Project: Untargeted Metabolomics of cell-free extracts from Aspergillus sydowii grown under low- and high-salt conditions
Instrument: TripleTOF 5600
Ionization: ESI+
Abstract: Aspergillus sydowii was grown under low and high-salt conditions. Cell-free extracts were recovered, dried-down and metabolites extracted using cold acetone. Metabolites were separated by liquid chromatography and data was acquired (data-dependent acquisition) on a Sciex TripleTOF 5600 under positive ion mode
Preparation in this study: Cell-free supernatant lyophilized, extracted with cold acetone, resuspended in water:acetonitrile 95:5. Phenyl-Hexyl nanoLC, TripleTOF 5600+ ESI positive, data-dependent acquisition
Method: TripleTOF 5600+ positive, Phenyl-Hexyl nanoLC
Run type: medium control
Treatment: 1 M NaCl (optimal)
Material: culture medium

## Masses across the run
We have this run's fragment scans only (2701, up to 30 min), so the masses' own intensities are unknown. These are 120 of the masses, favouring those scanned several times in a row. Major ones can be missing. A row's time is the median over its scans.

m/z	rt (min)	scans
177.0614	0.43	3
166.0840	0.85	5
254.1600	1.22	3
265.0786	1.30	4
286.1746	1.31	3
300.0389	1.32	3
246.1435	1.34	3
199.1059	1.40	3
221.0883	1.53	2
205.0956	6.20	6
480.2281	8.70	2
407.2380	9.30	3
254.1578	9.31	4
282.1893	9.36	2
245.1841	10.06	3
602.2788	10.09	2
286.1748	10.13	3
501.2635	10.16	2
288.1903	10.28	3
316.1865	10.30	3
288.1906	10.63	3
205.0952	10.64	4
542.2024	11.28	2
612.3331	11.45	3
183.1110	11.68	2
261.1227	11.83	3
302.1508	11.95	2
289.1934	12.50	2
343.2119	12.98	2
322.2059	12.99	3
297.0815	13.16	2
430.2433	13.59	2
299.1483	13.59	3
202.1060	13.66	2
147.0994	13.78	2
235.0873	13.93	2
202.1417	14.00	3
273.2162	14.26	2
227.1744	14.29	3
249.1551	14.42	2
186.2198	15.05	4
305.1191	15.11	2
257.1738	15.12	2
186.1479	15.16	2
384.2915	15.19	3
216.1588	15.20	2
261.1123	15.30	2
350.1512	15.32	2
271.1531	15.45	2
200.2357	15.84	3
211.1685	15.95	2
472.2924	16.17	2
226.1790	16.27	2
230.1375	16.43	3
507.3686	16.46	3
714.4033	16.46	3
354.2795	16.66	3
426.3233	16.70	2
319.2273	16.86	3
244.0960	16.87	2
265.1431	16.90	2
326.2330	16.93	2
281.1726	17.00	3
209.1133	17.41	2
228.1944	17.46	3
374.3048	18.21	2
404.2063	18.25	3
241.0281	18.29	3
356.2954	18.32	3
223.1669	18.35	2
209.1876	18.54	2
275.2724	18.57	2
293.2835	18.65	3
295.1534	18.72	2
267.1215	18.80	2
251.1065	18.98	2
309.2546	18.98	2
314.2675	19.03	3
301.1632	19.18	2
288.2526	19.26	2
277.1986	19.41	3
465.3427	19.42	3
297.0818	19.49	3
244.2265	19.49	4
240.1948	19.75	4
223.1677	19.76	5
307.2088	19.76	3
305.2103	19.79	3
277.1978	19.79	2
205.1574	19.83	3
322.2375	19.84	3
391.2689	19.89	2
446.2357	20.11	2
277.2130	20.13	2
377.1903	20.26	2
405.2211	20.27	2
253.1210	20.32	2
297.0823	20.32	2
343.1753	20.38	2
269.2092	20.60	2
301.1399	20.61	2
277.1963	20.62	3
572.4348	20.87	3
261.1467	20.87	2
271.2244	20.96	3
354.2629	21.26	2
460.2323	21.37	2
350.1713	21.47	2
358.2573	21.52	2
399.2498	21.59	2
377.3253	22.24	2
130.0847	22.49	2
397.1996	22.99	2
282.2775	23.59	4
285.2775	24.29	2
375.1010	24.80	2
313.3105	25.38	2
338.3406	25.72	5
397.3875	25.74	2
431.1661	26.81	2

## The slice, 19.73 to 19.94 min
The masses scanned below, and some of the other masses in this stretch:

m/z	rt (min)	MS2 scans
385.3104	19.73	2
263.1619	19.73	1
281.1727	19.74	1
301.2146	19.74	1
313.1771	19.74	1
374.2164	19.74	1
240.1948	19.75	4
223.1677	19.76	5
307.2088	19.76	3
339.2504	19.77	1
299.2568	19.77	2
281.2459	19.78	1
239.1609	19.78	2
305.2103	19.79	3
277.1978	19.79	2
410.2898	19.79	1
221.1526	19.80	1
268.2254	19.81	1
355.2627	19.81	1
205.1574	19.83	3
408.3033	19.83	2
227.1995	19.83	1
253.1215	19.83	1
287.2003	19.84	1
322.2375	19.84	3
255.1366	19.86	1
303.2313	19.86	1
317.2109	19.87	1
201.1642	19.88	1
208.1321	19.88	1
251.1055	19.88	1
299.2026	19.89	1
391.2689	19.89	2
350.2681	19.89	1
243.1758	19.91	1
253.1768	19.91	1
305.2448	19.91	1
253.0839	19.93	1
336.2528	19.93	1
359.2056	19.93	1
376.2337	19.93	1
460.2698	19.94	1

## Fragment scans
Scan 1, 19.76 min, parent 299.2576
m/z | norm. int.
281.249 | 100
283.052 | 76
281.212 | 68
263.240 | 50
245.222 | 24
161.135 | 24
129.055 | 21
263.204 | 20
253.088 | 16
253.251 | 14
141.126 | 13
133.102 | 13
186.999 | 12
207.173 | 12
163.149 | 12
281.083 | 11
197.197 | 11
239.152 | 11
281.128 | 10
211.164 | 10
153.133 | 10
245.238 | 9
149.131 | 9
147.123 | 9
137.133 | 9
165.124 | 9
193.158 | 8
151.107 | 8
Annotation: The ion is C18H35O3+.

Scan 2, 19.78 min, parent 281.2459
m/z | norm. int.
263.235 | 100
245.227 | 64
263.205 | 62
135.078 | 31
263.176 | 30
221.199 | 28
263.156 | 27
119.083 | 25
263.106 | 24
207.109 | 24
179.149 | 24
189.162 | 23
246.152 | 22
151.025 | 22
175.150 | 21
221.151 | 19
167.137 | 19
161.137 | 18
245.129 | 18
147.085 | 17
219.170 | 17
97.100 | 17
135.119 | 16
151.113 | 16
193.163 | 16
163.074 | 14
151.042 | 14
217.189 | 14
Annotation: Best ion formula, uncertain: C18H33O2+.

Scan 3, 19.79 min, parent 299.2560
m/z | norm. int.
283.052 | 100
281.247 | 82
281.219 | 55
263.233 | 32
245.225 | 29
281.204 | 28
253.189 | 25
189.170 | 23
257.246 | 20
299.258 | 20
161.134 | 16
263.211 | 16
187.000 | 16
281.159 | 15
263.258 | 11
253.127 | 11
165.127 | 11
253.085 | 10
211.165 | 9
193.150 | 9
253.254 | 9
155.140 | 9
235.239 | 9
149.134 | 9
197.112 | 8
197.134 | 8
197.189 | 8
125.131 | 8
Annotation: Best ion formula, uncertain: C18H35O3+.

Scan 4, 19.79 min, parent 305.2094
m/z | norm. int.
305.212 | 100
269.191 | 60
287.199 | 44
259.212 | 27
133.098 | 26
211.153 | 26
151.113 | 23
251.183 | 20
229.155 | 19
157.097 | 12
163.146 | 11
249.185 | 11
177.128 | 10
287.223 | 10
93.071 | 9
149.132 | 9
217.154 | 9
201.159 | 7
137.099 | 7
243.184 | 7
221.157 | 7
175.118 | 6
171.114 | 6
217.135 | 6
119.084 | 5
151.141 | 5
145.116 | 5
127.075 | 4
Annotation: The ion is C19H29O3+.
Peak formulas, by exact mass: 93.071 C7H9+; 119.084 C9H11+; 127.075 C7H11O2+; 149.132 C11H17+; 151.113 C10H15O+; 177.128 C12H17O+; 221.157 C14H21O2+; 249.185 C16H25O2+; 251.183 C19H23+; 269.191 C19H25O+; 287.199 C19H27O2+; 305.212 C19H29O3+ (precursor)
Structure candidates for C19H28O3 [M+H]+, most likely first: 0.10 11-Ketoandrosterone, CC12CC(=O)C3C(CCC4CC(O)CCC43C)C1CCC2=O; 0.06 7a hydroxy dhea, CC12CCC3C(C(O)C=C4CC(O)CCC43C)C1CCC2=O; 0.84 other

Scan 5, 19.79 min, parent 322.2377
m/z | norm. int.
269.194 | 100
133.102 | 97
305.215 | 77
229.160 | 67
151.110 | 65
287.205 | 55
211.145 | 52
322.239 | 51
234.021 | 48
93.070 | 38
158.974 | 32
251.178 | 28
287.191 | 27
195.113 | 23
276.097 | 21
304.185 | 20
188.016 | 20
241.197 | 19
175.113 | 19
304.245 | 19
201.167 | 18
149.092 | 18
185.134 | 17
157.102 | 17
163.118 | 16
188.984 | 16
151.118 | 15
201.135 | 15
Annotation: Best ion formula, uncertain: C19H32NO3+. This scan alone may not settle the call.
Peak formulas, by exact mass: 93.070 C7H9+; 133.102 C10H13+; 157.102 C12H13+; 175.113 C12H15O+; 229.160 C16H21O+; 241.197 C18H25+; 251.178 C19H23+; 269.194 C19H25O+; 287.205 C19H27O2+; 305.215 C19H29O3+; 322.239 C19H32NO3+ (precursor)

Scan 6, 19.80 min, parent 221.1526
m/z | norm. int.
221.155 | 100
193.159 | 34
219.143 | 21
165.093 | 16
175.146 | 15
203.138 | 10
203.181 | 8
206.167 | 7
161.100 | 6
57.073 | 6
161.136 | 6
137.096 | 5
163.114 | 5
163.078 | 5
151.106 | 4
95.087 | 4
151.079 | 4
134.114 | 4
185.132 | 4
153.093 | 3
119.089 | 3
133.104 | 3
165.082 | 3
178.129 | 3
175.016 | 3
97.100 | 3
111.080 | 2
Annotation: Best ion formula, uncertain: C14H21O2+. This scan alone may not settle the call.

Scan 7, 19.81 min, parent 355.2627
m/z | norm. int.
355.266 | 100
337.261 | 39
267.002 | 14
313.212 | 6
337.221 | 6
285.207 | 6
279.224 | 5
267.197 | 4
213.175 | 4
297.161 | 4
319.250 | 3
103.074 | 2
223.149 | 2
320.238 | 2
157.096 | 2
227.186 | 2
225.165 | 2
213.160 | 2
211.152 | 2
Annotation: Best ion formula, uncertain: C24H35O2+. This scan alone may not settle the call.

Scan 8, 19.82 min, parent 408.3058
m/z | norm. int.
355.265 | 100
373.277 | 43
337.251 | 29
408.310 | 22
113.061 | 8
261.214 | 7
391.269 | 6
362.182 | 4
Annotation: Best ion formula, uncertain: C24H42NO4+. This scan alone may not settle the call.
Peak formulas, by exact mass: 113.061 C6H9O2+; 337.251 C24H33O+; 355.265 C24H35O2+; 373.277 C24H37O3+; 408.310 C24H42NO4+ (precursor)
Structure candidates for C24H38O4 [M+NH4]+, most likely first: 0.18 12alpha-hydroxy-3-oxo-5beta-cholan-24-oate, CC(CCC(=O)O)C1CCC2C3CCC4CC(=O)CCC4(C)C3CC(O)C12C; 0.13 7alpha-hydroxy-3-oxo-5beta-cholan-24-oate, CC(CCC(=O)O)C1CCC2C3C(O)CC4CC(=O)CCC4(C)C3CCC12C; 0.69 other

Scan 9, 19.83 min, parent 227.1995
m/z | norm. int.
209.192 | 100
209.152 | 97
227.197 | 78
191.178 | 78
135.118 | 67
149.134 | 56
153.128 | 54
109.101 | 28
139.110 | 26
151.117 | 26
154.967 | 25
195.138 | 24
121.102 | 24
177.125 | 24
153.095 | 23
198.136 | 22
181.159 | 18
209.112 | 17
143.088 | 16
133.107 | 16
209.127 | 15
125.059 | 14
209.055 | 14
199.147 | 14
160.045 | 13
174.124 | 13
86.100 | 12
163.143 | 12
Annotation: Best ion formula, uncertain: C14H27O2+.

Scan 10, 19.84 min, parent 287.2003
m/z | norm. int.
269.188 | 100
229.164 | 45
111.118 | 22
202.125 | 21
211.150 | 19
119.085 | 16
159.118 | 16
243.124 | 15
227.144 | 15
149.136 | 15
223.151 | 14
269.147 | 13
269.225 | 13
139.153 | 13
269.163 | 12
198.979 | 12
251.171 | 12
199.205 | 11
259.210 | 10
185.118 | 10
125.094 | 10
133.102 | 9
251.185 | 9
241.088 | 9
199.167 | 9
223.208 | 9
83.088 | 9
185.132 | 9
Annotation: Best ion formula, uncertain: C19H27O2+.
Peak formulas, by exact mass: 111.118 C8H15+; 119.085 C9H11+; 133.102 C10H13+; 159.118 C12H15+; 185.132 C14H17+; 211.150 C16H19+; 223.151 C17H19+; 227.144 C16H19O+; 259.210 C18H27O+; 269.188 C19H25O+

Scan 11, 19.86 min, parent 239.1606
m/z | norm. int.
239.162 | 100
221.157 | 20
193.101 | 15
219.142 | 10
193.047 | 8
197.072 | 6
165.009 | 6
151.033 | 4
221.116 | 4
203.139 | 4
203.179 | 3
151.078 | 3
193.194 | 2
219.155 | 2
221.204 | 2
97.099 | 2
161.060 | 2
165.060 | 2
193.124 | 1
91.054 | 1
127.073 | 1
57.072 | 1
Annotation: The ion is C12H24NaO3+. This ion alone may not settle the call.

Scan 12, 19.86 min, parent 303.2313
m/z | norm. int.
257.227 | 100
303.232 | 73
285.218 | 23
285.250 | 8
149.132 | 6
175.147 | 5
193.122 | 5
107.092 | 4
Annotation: Ion C20H31O2+, likely [M+H]+ of C20H30O2; structure open.
Peak formulas, by exact mass: 149.132 C11H17+; 175.147 C13H19+; 193.122 C12H17O2+; 257.227 C19H29+; 303.232 C20H31O2+ (precursor)
Structure candidates for C20H30O2 [M+H]+, most likely first: 0.29 (5xi,9xi,13alpha)-Pimara-7,15-dien-18-oic acid, C=CC1(C)CCC2C(=CCC3C(C)(C(=O)O)CCCC23C)C1; 0.03 C=CC1(C)CC=C2C(CCC3C(C)(C(=O)O)CCCC23C)C1; 0.68 other

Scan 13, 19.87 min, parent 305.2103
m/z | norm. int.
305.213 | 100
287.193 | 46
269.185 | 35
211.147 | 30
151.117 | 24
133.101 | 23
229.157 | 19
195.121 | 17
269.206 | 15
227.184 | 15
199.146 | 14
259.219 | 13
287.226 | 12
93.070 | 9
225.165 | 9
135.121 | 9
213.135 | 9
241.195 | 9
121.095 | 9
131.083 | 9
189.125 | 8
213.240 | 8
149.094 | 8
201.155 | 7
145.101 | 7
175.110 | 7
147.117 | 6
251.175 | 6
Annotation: Best ion formula, uncertain: C19H29O3+.

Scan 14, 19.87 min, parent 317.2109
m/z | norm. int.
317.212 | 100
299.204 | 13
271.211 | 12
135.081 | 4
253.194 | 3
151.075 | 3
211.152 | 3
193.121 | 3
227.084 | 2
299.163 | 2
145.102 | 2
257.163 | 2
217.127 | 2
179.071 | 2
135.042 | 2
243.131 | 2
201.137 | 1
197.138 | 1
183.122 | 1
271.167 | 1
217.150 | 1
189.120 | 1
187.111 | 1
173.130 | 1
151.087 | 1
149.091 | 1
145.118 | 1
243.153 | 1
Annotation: The ion is C20H29O3+.
Peak formulas, by exact mass: 135.081 C9H11O+; 145.102 C11H13+; 151.075 C9H11O2+; 179.071 C10H11O3+; 187.111 C13H15O+; 211.152 C16H19+; 253.194 C19H25+; 299.204 C20H27O2+; 317.212 C20H29O3+ (precursor)

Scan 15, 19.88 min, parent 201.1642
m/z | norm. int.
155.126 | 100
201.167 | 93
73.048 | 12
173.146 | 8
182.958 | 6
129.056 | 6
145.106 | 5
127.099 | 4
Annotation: Best ion formula, uncertain: C15H21+. Possibly formed in the source. Much of the strong signal is not assigned to this ion.

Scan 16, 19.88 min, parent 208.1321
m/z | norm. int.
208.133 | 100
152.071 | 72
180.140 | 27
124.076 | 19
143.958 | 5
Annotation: The ion is C12H18NO2+.
Peak formulas, by exact mass: 124.076 C7H10NO+; 152.071 C8H10NO2+; 180.140 C11H18NO+; 208.133 C12H18NO2+ (precursor)

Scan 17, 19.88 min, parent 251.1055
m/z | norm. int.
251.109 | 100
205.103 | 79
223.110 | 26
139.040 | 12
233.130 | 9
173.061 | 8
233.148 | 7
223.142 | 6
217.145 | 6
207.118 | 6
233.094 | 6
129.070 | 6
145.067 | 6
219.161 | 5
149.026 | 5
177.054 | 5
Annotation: Best ion formula, uncertain: C17H15O2+.
Peak formulas, by exact mass: 129.070 C10H9+; 145.067 C10H9O+; 173.061 C11H9O2+; 205.103 C16H13+; 207.118 C16H15+; 251.109 C17H15O2+ (precursor)

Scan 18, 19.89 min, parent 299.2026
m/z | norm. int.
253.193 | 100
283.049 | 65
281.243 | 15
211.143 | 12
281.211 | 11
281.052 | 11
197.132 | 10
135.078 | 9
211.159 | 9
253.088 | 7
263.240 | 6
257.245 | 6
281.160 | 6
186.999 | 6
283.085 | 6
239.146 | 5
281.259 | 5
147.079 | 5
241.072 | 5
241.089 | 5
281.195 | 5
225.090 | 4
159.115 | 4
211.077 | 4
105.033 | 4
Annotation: Best ion formula, uncertain: C20H27O2+. This scan alone may not settle the call.

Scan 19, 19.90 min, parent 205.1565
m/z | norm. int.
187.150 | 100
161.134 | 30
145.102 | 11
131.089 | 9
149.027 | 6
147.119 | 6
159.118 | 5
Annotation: The ion is C14H21O+.
Peak formulas, by exact mass: 145.102 C11H13+; 147.119 C11H15+; 159.118 C12H15+; 161.134 C12H17+; 187.150 C14H19+
Structure candidates for C14H20O [M+H]+, most likely first: 0.10 4-(8-tricyclo[5.2.1.02,6]decanylidene)butanal, O=CCCC=C1CC2CC1C1CCCC21; 0.90 other

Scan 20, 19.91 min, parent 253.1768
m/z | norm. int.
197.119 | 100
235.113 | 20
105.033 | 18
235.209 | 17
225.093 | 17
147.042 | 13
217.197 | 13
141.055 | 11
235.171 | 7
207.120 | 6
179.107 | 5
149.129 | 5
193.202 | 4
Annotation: Ion C15H25O3+, likely [M+H]+ of C15H24O3; structure open. This scan alone may not settle the call.
Peak formulas, by exact mass: 105.033 C7H5O+; 141.055 C7H9O3+; 179.107 C11H15O2+; 197.119 C11H17O3+; 235.171 C15H23O2+

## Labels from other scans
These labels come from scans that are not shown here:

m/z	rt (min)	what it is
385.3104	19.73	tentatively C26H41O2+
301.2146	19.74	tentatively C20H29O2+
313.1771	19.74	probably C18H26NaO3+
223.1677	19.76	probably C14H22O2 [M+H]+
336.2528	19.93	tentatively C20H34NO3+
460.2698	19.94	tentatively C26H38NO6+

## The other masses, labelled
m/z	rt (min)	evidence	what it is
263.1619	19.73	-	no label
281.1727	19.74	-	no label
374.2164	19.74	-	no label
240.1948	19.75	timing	probably [M+NH4]+ of the molecule that gives 223.1677 (C14H22O2)
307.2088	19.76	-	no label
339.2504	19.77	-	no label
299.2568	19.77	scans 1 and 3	probably C18H35O3+
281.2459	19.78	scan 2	tentatively C18H33O2+
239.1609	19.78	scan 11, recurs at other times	probably C12H24NaO3+ (perhaps background, or a peak's tail)
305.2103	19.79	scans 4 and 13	C19H29O3+
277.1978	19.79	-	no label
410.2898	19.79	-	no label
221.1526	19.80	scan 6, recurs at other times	tentatively C14H21O2+ (perhaps background, or a peak's tail)
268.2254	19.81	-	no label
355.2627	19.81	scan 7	tentatively C24H35O2+
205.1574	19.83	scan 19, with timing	probably [M+H-H2O]+ of the molecule that gives 223.1677 (C14H22O2)
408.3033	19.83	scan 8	tentatively C24H42NO4+
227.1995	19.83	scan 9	tentatively C14H27O2+
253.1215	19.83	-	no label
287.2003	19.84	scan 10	tentatively C19H27O2+
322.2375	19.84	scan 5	tentatively C19H32NO3+
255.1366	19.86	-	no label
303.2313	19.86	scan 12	probably C20H30O2 [M+H]+
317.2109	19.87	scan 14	C20H29O3+
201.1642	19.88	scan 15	tentatively C15H21+ (the spectrum may be mixed)
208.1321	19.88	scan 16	C12H18NO2+
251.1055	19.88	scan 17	tentatively C17H15O2+
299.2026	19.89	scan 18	tentatively C20H27O2+
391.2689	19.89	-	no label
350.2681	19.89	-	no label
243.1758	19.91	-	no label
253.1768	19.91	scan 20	probably C15H24O3 [M+H]+
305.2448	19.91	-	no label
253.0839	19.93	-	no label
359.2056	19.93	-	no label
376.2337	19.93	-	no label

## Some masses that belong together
- At 19.76 min, 3 masses probably come from one molecule, C14H22O2: 223.1677 [M+H]+, 240.1948 [M+NH4]+ and 205.1574 [M+H-H2O]+.